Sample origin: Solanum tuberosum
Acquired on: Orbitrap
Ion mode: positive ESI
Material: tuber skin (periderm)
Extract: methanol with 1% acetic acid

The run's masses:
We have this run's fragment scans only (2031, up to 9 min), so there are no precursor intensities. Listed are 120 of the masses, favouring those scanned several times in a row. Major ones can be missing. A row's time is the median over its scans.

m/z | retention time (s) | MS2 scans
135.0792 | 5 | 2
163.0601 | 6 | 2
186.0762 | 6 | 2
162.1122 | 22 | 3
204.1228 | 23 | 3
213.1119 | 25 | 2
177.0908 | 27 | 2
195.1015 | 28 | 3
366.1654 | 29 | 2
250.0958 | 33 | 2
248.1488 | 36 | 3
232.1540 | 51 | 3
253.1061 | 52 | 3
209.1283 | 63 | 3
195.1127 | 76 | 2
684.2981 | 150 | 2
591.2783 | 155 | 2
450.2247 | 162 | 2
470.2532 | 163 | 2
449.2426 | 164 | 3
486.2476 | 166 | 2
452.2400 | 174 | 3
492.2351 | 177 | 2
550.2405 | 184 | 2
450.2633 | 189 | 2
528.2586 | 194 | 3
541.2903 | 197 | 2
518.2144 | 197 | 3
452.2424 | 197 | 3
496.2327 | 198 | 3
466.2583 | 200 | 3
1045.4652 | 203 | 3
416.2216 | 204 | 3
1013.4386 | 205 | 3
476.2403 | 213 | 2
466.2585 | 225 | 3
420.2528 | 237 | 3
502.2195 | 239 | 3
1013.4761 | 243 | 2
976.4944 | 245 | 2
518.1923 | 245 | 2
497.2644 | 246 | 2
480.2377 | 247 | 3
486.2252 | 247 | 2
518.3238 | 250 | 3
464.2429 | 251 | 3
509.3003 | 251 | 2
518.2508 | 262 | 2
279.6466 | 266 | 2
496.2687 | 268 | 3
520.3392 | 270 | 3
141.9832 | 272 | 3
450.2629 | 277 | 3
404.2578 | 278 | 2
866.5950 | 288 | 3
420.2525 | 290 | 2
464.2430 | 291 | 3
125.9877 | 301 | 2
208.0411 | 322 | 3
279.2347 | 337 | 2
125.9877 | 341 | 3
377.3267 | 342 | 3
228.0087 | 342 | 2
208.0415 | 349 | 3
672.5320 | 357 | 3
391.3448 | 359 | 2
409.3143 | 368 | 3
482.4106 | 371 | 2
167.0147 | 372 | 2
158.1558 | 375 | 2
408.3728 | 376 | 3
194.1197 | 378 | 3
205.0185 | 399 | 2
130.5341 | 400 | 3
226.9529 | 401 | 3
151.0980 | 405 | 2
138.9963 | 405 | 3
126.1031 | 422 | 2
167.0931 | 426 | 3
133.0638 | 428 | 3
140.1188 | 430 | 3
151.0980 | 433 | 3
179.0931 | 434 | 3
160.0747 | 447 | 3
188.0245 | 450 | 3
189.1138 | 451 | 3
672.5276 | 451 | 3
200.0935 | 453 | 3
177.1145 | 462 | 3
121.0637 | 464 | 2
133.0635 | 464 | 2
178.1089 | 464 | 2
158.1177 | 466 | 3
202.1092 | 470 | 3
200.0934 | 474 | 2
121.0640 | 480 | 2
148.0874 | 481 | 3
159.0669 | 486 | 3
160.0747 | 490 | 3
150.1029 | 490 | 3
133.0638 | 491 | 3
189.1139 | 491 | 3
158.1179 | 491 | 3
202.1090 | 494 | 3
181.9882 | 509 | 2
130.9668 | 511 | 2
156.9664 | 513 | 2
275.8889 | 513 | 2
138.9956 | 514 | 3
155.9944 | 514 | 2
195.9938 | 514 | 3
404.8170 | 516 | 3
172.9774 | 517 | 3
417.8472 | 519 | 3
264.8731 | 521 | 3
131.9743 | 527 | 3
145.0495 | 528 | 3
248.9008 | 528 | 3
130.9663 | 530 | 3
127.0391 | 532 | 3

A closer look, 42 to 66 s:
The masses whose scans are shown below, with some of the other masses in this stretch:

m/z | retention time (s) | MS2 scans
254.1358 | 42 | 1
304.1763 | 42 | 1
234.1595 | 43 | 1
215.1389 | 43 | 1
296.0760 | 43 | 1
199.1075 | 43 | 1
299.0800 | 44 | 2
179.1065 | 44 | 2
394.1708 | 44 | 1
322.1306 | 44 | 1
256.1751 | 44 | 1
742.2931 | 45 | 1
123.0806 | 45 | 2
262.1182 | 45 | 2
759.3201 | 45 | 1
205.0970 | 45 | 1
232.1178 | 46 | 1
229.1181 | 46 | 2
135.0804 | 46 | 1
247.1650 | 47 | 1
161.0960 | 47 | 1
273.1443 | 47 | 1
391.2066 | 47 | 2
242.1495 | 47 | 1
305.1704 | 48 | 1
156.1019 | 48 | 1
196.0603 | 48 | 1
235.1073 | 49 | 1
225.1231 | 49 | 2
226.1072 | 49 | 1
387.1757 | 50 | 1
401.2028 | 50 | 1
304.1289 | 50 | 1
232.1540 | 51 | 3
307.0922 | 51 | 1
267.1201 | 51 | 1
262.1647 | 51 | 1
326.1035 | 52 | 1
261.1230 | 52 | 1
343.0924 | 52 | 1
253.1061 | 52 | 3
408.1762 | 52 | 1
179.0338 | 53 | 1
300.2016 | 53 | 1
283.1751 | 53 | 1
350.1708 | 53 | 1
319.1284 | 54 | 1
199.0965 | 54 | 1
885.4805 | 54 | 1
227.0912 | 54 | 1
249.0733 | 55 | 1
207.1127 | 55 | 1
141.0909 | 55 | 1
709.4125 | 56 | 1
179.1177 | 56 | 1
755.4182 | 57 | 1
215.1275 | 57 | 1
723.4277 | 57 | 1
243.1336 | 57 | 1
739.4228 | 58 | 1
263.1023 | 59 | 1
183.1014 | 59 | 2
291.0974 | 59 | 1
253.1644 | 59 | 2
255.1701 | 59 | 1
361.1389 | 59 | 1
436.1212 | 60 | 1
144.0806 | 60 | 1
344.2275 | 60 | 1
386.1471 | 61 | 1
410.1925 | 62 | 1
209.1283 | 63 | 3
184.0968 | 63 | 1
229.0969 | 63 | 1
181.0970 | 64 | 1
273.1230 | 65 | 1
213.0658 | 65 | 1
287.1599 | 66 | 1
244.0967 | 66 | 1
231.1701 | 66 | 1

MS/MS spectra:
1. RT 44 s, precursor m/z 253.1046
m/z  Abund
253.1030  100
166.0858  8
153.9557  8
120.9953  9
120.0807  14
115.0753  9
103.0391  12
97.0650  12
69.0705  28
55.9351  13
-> By mass alone: 120.0807 C8H10N+, 103.0391 C4H7O3+, 97.0650 C6H9O+, 69.0705 C5H9+. Formula: undetermined. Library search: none.

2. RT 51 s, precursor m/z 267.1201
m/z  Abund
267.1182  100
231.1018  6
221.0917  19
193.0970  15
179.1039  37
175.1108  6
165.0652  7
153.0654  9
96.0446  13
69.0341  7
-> By mass alone: 96.0446 C5H6NO+, 69.0341 C4H5O+. Formula: undetermined. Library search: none.

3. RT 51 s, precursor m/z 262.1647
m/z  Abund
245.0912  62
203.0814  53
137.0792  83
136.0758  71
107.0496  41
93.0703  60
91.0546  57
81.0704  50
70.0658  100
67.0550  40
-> Best ion formula, uncertain: C12H24NO5+.
Fragment ions:
67.0550 C5H7+ loss of C7H17NO5
81.0704 C6H9+ loss of C6H15NO5
91.0546 C7H7+
93.0703 C7H9+
107.0496 C7H7O+

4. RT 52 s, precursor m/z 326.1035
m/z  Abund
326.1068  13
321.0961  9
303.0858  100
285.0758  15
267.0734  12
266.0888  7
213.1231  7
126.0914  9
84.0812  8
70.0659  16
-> By mass alone: 126.0914 C7H12NO+, 84.0812 C5H10N+, 70.0659 C4H8N+. Formula: undetermined. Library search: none.

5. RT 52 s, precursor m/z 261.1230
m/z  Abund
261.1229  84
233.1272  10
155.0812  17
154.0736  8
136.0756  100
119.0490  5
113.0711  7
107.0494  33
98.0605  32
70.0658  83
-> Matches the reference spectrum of cyclo(tyrosyl-prolyl). Formula C14H16N2O3, ion [M+H]+, structure O=C1C(Cc2ccc(O)cc2)N=C(O)C2CCCN12.
Fragment ions:
70.0658 C4H8N+ pyrrolinium (proline/pyrrolidine immonium)
98.0605 C5H8NO+ loss of C9H9NO2
107.0494 C7H7O+ hydroxybenzyl
113.0711 C5H9N2O+ loss of C9H8O2
119.0490 C8H7O+ loss of C6H10N2O2
136.0756 C8H10NO+ tyrosine immonium
155.0812 C7H11N2O2+ (piece *C1N=C(O)C2CCCN2C1=O)
261.1229 C14H17N2O3+ (precursor)

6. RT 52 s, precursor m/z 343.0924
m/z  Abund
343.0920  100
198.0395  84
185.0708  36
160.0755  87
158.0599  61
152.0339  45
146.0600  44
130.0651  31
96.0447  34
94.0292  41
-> Likely formula C17H14N2O6 ([M+H]+, ion C17H15N2O6+).
Fragment ions:
94.0292 C5H4NO+
96.0447 C5H6NO+
130.0651 C9H8N+
146.0600 C9H8NO+ loss of C8H7NO5
152.0339 C7H6NO3+ loss of C10H9NO3
158.0599 C10H8NO+ loss of C7H7NO5
160.0755 C10H10NO+ loss of C7H5NO5
185.0708 C11H9N2O+ loss of C6H6O5
198.0395 C8H8NO5+ loss of C9H7NO
343.0920 C17H15N2O6+ (precursor)

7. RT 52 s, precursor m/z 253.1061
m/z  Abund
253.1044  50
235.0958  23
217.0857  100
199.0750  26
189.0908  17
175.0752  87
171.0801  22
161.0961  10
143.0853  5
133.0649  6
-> Best ion formula, uncertain: C13H17O5+.
Fragment ions:
133.0649 C9H9O+ loss of C4H8O4
143.0853 C11H11+ loss of C2H6O5
161.0961 C11H13O+ loss of C2H4O4
171.0801 C12H11O+
175.0752 C11H11O2+ loss of C2H6O3
189.0908 C12H13O2+ loss of CH2O2 + H2O
199.0750 C13H11O2+ loss of 3 H2O
217.0857 C13H13O3+ loss of 2 H2O

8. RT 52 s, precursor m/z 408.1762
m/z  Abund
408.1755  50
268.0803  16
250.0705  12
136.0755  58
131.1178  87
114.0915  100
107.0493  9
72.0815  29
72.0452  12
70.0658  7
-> Best ion formula, uncertain: C19H26N3O7+.
Fragment ions:
70.0658 C4H8N+
72.0452 C3H6NO+
72.0815 C4H10N+
107.0493 C7H7O+
114.0915 C6H12NO+
131.1178 C6H15N2O+
136.0755 C8H10NO+
408.1755 C19H26N3O7+ (precursor)

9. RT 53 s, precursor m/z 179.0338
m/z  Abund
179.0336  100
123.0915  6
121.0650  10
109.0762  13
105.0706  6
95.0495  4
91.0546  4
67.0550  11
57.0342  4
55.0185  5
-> Ion formula C9H7O4+; adduct and structure open.

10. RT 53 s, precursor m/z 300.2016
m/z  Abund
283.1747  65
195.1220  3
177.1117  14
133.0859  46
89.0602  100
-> Best structure, with high confidence: Hexaethylene glycol, OCCOCCOCCOCCOCCOCCO (C12H26O7, [M+NH4]+). Likely class: Organooxygen compounds.
Fragment ions:
89.0602 C4H9O2+ (piece *CCOCCO)
133.0859 C6H13O3+ (piece *CCOCCOCCO)
283.1747 C12H27O7+ loss of NH3
Candidates for C12H26O7 [M+NH4]+, with the chance of each:
Hexaethylene glycol, OCCOCCOCCOCCOCCOCCO 0.95
not listed 0.05

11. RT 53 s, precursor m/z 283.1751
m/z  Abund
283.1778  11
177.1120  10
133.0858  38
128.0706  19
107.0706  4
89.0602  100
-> Elutes with scan 10, and together they fit one molecule, C12H26O7, as [M+NH4]+ there and [M+H]+ here. Likely Hexaethylene glycol, OCCOCCOCCOCCOCCOCCO (C12H26O7, [M+H]+).
Fragment ions:
89.0602 C4H9O2+ (piece *CCOCCO)
133.0858 C6H13O3+ (piece *CCOCCOCCO)
177.1120 C8H17O4+ (piece *CCOCCOCCOCCO)
283.1778 C12H27O7+ (precursor)
Candidates for C12H26O7 [M+H]+, with the chance of each:
Hexaethylene glycol, OCCOCCOCCOCCOCCOCCO 0.81
not listed 0.19

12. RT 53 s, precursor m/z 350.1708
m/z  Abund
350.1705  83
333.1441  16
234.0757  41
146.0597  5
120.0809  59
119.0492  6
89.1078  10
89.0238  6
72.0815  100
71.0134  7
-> Likely Cathestatin A, NCCCCNC(=O)C(Cc1ccccc1)NC(=O)C1OC1C(=O)O (C17H23N3O5, [M+H]+).
Fragment ions:
71.0134 C3H3O2+
72.0815 C4H10N+ (piece *CCCCN)
89.0238 C3H5O3+
89.1078 C4H13N2+ (piece *NCCCCN)
119.0492 C8H7O+
120.0809 C8H10N+ phenylalanine immonium
146.0597 C9H8NO+
234.0757 C12H12NO4+ (piece *C(Cc1ccccc1)NC(=O)C1OC1C(=O)O)
333.1441 C17H21N2O5+ loss of NH3
350.1705 C17H24N3O5+ (precursor)
Candidates for C17H23N3O5 [M+H]+, with the chance of each:
Cathestatin A, NCCCCNC(=O)C(Cc1ccccc1)NC(=O)C1OC1C(=O)O 0.75
not listed 0.25

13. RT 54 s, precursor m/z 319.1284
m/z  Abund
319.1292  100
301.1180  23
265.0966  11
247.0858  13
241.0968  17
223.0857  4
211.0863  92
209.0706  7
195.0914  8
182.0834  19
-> Likely formula C16H18N2O5 ([M+H]+, ion C16H19N2O5+).
Fragment ions:
182.0834 C12H10N2+•
195.0914 C13H11N2+ loss of C3H8O5
209.0706 C13H9N2O+
211.0863 C13H11N2O+ loss of C3H8O4
241.0968 C14H13N2O2+ loss of C2H6O3
301.1180 C16H17N2O4+ loss of H2O
319.1292 C16H19N2O5+ (precursor)
Candidates for C16H18N2O5 [M+H]+, with the chance of each:
1-(1H-perimidin-2-yl)pentane-1,2,3,4,5-pentol, OCC(O)C(O)C(O)C(O)C1=Nc2cccc3cccc(c23)N1 0.16
1-(9H-pyrido[3,4-b]indol-1-yl)pentane-1,2,3,4,5-pentol, OCC(O)C(O)C(O)C(O)c1nccc2c1[nH]c1ccccc12 (in silico) 0.13
1-(1H-benzo[f]benzimidazol-2-yl)pentane-1,2,3,4,5-pentol, OCC(O)C(O)C(O)C(O)c1nc2cc3ccccc3cc2[nH]1 0.13
OCc1cc2c([nH]c3ccccc32)c(C(O)C(O)C(O)CO)n1 0.06
not listed 0.52

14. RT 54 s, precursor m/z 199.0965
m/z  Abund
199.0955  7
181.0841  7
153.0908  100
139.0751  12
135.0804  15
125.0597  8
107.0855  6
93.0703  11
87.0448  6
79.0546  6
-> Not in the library, but it fragments like FA 9:2 offset by +43.9898 = +CO2. That gives C10H14O4 ([M+H]+). Treat the relationship as a lead only.
Fragment ions:
79.0546 C6H7+ loss of C4H8O4
93.0703 C7H9+ loss of C3H6O4
107.0855 C8H11+ loss of C2H4O4
125.0597 C7H9O2+ loss of C3H6O2
139.0751 C8H11O2+ loss of C2H4O2
153.0908 C9H13O2+ loss of CH2O2
199.0955 C10H15O4+ (precursor)

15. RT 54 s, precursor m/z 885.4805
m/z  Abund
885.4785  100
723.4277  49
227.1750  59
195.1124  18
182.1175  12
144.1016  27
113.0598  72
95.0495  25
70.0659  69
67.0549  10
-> Mass differences fit C6H10O5 to 723.4277. By mass alone: 113.0598 C6H9O2+, 95.0495 C6H7O+, 70.0659 C4H8N+, 67.0549 C5H7+. Formula: undetermined. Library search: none.

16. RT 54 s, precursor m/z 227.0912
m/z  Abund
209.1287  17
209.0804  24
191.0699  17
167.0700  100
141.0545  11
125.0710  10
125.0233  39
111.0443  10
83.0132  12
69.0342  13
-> [M+H]+ of C11H14O5; best candidate, uncertain: Lunatinin E, CC(=O)CC(O)Cc1cc(O)c(C)c(=O)o1. Likely class: Pyrans.
Fragment ions:
69.0342 C4H5O+ loss of C7H10O4
83.0132 C4H3O2+ loss of C7H12O3
111.0443 C6H7O2+ loss of C5H8O3
125.0233 C6H5O3+ loss of C5H10O2
141.0545 C7H9O3+ loss of C4H6O2
167.0700 C9H11O3+ loss of C2H4O2
191.0699 C11H11O3+ loss of 2 H2O
209.0804 C11H13O4+ loss of H2O
Candidates for C11H14O5 [M+H]+, with the chance of each:
Lunatinin E, CC(=O)CC(O)Cc1cc(O)c(C)c(=O)o1 0.69
not listed 0.31

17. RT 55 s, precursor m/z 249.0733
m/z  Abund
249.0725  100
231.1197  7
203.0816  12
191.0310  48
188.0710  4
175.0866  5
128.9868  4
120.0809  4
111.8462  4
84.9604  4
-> Comes out with scan 16, and the two masses fit one molecule, C11H14O5, as [M+H]+ there and [M+Na]+ here. [M+Na]+ of C11H14O5; best candidate, uncertain: Lunatinin E, CC(=O)CC(O)Cc1cc(O)c(C)c(=O)o1. This ion alone may not settle the call.
Fragment ions:
191.0310 C8H8NaO4+ loss of C3H6O
249.0725 C11H14NaO5+ (precursor)

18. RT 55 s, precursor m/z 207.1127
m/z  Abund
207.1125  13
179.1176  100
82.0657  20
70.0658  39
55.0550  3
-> Ion formula C11H15N2O2+; adduct and structure open. Likely class: Carboxylic acids and derivatives.
Fragment ions:
70.0658 C4H8N+ loss of C7H7NO2
82.0657 C5H8N+ loss of C6H7NO2
179.1176 C10H15N2O+ loss of CO
207.1125 C11H15N2O2+ (precursor)

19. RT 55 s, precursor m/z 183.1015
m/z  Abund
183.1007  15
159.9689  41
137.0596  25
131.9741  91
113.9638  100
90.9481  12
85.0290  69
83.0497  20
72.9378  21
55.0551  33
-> Ion formula C10H15O3+; adduct and structure open. Much of the strong signal is not assigned to this ion.

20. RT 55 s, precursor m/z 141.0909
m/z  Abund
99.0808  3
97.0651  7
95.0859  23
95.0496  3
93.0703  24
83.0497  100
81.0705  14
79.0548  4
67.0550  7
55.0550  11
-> Ion formula C8H13O2+; adduct and structure open.
Fragment ions:
55.0550 C4H7+ loss of C4H6O2
67.0550 C5H7+ loss of C3H6O2
79.0548 C6H7+ loss of C2H6O2
81.0705 C6H9+ loss of C2H4O2
83.0497 C5H7O+ loss of C3H6O
93.0703 C7H9+ loss of CH4O2
95.0859 C7H11+ loss of CH2O2
97.0651 C6H9O+ loss of C2H4O

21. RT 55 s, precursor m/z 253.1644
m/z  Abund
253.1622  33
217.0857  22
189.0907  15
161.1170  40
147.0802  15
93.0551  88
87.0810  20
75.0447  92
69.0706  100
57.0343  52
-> Likely formula C11H24O6 ([M+H]+, ion C11H25O6+).
Fragment ions:
57.0343 C3H5O+
69.0706 C5H9+
75.0447 C3H7O2+ loss of C8H18O4
87.0810 C5H11O+ loss of C6H14O5
93.0551 C3H9O3+ loss of C8H16O3
161.1170 C8H17O3+ loss of C3H8O3
253.1622 C11H25O6+ (precursor)
Candidates for C11H24O6 [M+H]+, with the chance of each:
CC(C)(COCC(O)CO)COCC(O)CO 0.18
3-[5-(2,3-dihydroxypropoxy)pentoxy]propane-1,2-diol, OCC(O)COCCCCCOCC(O)CO 0.13
3-[2-(2,3-dihydroxypropoxymethyl)butoxy]propane-1,2-diol, CCC(COCC(O)CO)COCC(O)CO 0.07
not listed 0.62

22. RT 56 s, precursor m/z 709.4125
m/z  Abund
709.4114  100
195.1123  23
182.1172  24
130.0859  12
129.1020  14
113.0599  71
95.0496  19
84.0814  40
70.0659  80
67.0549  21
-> By mass alone: 113.0599 C6H9O2+, 95.0496 C6H7O+, 84.0814 C5H10N+, 70.0659 C4H8N+, 67.0549 C5H7+. Formula: undetermined. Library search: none.

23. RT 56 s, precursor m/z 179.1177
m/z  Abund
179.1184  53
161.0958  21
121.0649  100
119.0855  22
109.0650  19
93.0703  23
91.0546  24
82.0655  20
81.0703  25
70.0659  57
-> Ion formula C10H15N2O+; adduct and structure open.
Fragment ions:
70.0659 C4H8N+ loss of C6H7NO
81.0703 C6H9+ loss of C4H6N2O
82.0655 C5H8N+ loss of C5H7NO
91.0546 C7H7+ loss of C3H8N2O
93.0703 C7H9+ loss of C3H6N2O
109.0650 C7H9O+ loss of C3H6N2
119.0855 C9H11+ loss of CH4N2O
121.0649 C8H9O+ loss of C2H6N2
179.1184 C10H15N2O+ (precursor)

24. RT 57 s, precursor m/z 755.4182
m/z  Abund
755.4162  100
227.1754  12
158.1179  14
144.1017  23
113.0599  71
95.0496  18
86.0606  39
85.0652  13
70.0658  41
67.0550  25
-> By mass alone: 158.1179 C8H16NO2+, 113.0599 C6H9O2+, 95.0496 C6H7O+, 86.0606 C4H8NO+, 85.0652 C5H9O+, 70.0658 C4H8N+, 67.0550 C5H7+. Formula: undetermined. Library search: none.

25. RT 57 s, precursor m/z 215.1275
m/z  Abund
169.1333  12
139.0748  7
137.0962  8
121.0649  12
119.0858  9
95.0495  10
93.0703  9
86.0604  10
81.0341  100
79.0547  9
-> Likely formula C11H18O4 ([M+H]+, ion C11H19O4+).
Fragment ions:
79.0547 C6H7+ loss of C5H12O4
81.0341 C5H5O+ loss of C6H14O3
93.0703 C7H9+ loss of C4H10O4
95.0495 C6H7O+ loss of C5H12O3
119.0858 C9H11+
121.0649 C8H9O+
137.0962 C9H13O+ loss of C2H6O3
139.0748 C8H11O2+ loss of C3H8O2

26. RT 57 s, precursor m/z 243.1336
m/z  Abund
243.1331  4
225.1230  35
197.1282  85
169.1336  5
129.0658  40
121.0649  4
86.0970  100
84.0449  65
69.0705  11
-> Likely formula C11H18N2O4 ([M+H]+, ion C11H19N2O4+).
Fragment ions:
69.0705 C5H9+ loss of C6H10N2O4
84.0449 C4H6NO+ loss of C7H13NO3
86.0970 C5H12N+ loss of C6H7NO4
129.0658 C5H9N2O2+ loss of C6H10O2
169.1336 C9H17N2O+ loss of C2H2O3
197.1282 C10H17N2O2+ loss of CH2O2
225.1230 C11H17N2O3+ loss of H2O
243.1331 C11H19N2O4+ (precursor)
Candidates for C11H18N2O4 [M+H]+, with the chance of each:
3-(5-butan-2-yl-3,6-dioxopiperazin-2-yl)propanoic acid, CCC(C)C1NC(=O)C(CCC(=O)O)NC1=O 0.07
PyroglutamylIsoleucine, CCC(C)C(NC(=O)C1CCC(=O)N1)C(=O)O 0.06
Pyroglutamylleucine, CC(C)CC(NC(=O)C1CCC(=O)N1)C(=O)O 0.05
not listed 0.82

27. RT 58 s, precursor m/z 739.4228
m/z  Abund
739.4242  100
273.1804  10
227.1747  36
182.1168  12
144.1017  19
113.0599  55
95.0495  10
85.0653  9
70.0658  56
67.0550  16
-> By mass alone: 113.0599 C6H9O2+, 95.0495 C6H7O+, 85.0653 C5H9O+, 70.0658 C4H8N+, 67.0550 C5H7+. Formula: undetermined. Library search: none.

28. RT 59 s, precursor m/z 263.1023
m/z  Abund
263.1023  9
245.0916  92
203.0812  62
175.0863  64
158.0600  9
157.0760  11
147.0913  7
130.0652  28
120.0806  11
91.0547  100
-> Tentatively O=C(O)CC1NC(=O)C(Cc2ccccc2)NC1=O or a related isomer (C13H14N2O4, [M+H]+).
Fragment ions:
91.0547 C7H7+ loss of C6H8N2O4
120.0806 C8H10N+ loss of C5H5NO4
130.0652 C9H8N+ loss of C4H7NO4
147.0913 C9H11N2+ loss of C4H4O4
157.0760 C10H9N2+ loss of C3H6O4
158.0600 C10H8NO+ loss of C3H7NO3
175.0863 C10H11N2O+ loss of C3H4O3
203.0812 C11H11N2O2+ loss of C2H4O2
245.0916 C13H13N2O3+ loss of H2O
263.1023 C13H15N2O4+ (precursor)

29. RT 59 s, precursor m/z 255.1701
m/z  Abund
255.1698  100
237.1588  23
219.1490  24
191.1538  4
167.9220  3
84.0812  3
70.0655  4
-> Likely formula C13H22N2O3 ([M+H]+, ion C13H23N2O3+).
Fragment ions:
70.0655 C4H8N+ loss of C9H15NO3
84.0812 C5H10N+ loss of C8H13NO3
191.1538 C12H19N2+ loss of CH2O2 + H2O
219.1490 C13H19N2O+ loss of 2 H2O
255.1698 C13H23N2O3+ (precursor)
Candidates for C13H22N2O3 [M+H]+, with the chance of each:
O=C(O)CCCCCCCCC(O)c1cnc[nH]1 (in silico) 0.11
not listed 0.89

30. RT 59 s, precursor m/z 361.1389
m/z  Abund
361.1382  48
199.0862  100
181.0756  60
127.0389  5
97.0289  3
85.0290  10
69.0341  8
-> Ion formula C18H21N2O6+; adduct and structure open.
Fragment ions:
69.0341 C4H5O+
85.0290 C4H5O2+
127.0389 C6H7O3+
181.0756 C12H9N2+ loss of C6H12O6
199.0862 C12H11N2O+ loss of C6H10O5
361.1382 C18H21N2O6+ (precursor)

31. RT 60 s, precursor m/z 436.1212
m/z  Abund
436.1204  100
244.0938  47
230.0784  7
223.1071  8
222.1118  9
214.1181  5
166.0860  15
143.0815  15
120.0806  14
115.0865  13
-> By mass alone: 143.0815 C6H11N2O2+, 120.0806 C8H10N+, 115.0865 C5H11N2O+. Formula: undetermined. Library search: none.

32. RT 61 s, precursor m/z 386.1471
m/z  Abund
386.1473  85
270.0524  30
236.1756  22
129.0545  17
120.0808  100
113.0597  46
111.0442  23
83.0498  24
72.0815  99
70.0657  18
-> By mass alone: 120.0808 C8H10N+, 113.0597 C6H9O2+, 111.0442 C6H7O2+, 83.0498 C5H7O+, 72.0815 C4H10N+, 70.0657 C4H8N+. Tentative formulas, best first: C17H25ClN3O5+, score 0.08. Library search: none.

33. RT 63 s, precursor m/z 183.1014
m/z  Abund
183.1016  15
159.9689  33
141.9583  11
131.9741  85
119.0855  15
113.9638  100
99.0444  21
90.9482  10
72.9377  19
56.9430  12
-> Likely formula C10H14O3 ([M+H]+, ion C10H15O3+). Much of the strong signal is not assigned to this ion.

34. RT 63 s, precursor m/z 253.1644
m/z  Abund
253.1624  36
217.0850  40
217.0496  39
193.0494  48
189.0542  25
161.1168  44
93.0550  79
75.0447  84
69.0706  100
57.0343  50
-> By mass alone: 93.0550 C3H9O3+, 75.0447 C3H7O2+, 69.0706 C5H9+, 57.0343 C3H5O+. Formula: undetermined. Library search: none.

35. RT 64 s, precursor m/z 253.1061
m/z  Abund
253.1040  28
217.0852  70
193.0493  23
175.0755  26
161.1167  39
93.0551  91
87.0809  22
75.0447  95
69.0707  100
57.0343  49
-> Likely formula C13H16O5 ([M+H]+, ion C13H17O5+).
Fragment ions:
57.0343 C3H5O+ loss of C10H12O4
69.0707 C5H9+ loss of C8H8O5
75.0447 C3H7O2+ loss of C10H10O3
87.0809 C5H11O+ loss of C8H6O4
93.0551 C3H9O3+ loss of C10H8O2
175.0755 C11H11O2+ loss of C2H6O3
193.0493 C10H9O4+ loss of C3H8O

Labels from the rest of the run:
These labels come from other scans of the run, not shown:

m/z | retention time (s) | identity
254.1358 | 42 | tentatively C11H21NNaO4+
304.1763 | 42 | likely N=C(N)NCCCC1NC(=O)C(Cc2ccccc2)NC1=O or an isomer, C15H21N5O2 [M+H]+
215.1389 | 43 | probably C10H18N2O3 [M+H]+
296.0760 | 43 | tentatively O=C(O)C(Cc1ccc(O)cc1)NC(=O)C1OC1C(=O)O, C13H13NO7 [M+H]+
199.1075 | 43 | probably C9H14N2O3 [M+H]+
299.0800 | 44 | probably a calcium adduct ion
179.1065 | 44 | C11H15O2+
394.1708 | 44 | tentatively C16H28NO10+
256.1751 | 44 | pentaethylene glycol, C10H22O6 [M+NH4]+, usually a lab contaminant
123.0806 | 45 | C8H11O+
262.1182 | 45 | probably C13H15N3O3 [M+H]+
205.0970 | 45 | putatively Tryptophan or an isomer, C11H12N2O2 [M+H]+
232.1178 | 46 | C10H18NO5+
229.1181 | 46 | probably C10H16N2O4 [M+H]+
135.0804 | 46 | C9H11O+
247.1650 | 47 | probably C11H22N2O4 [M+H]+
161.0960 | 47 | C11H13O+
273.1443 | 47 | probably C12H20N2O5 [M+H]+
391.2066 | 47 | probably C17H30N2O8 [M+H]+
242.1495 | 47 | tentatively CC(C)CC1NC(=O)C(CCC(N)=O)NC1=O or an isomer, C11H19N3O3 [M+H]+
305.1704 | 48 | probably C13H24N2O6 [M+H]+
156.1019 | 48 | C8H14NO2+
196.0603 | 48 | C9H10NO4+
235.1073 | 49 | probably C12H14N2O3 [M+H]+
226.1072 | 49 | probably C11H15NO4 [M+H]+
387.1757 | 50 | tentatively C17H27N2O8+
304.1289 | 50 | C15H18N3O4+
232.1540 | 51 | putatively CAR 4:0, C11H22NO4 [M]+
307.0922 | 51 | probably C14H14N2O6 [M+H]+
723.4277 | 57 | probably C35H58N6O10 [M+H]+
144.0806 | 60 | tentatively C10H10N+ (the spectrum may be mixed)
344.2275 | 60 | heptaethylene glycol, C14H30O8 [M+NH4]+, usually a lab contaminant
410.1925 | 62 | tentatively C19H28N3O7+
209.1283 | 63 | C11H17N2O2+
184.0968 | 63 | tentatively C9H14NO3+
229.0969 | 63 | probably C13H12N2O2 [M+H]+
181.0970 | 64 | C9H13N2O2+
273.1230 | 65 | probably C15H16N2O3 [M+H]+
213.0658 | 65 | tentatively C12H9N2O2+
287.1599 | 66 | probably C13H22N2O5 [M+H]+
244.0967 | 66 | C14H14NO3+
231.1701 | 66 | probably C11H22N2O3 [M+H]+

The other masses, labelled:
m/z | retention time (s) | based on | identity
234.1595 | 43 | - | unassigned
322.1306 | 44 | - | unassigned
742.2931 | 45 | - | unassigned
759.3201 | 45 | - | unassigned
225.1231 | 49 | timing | probably [M+H-NH3]+ of the molecule that gives 242.1495 (tentatively CC(C)CC1NC(=O)C(CCC(N)=O)NC1=O or an isomer)
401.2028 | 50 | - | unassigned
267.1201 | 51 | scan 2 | unassigned
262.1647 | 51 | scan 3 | tentatively C12H24NO5+
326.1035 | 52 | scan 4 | unassigned
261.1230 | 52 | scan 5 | putatively cyclo(tyrosyl-prolyl), C14H16N2O3 [M+H]+
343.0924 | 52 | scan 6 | probably C17H14N2O6 [M+H]+
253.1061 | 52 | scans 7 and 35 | probably C13H16O5 [M+H]+
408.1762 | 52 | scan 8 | tentatively C19H26N3O7+
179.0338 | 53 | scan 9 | probably C9H7O4+
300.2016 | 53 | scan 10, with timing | probably [M+NH4]+ of the molecule that gives 283.1751 (likely Hexaethylene glycol), usually a lab contaminant
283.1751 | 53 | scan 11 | likely Hexaethylene glycol, C12H26O7 [M+H]+, usually a lab contaminant
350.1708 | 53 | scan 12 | likely Cathestatin A, C17H23N3O5 [M+H]+
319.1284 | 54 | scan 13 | probably C16H18N2O5 [M+H]+
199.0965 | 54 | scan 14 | probably C10H14O4 [M+H]+
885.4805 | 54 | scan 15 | unassigned
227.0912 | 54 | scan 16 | tentatively Lunatinin E, C11H14O5 [M+H]+
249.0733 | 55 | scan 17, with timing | probably [M+Na]+ of the molecule that gives 227.0912 (tentatively Lunatinin E)
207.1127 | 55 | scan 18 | C11H15N2O2+
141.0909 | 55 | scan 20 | C8H13O2+
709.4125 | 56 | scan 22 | unassigned
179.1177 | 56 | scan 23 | C10H15N2O+
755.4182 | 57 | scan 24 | unassigned
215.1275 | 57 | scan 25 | probably C11H18O4 [M+H]+
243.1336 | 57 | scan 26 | probably C11H18N2O4 [M+H]+
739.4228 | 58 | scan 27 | unassigned
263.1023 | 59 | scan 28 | tentatively O=C(O)CC1NC(=O)C(Cc2ccccc2)NC1=O or an isomer, C13H14N2O4 [M+H]+
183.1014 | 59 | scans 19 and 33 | probably C10H14O3 [M+H]+ (the spectrum may be mixed)
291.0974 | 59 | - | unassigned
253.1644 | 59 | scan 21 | probably C11H24O6 [M+H]+
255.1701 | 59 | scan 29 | probably C13H22N2O3 [M+H]+
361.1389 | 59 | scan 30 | C18H21N2O6+
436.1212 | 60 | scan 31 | unassigned
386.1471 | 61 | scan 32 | unassigned

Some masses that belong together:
- At 47 s, 2 masses probably come from one molecule, tentatively CC(C)CC1NC(=O)C(CCC(N)=O)NC1=O or an isomer (C11H19N3O3): 242.1495 [M+H]+ and 225.1231 [M+H-NH3]+.
- At 53 s, 2 masses probably come from one molecule, likely Hexaethylene glycol (C12H26O7), usually a lab contaminant: 283.1751 [M+H]+ and 300.2016 [M+NH4]+.
- At 54 s, 2 masses probably come from one molecule, tentatively Lunatinin E (C11H14O5): 227.0912 [M+H]+ and 249.0733 [M+Na]+.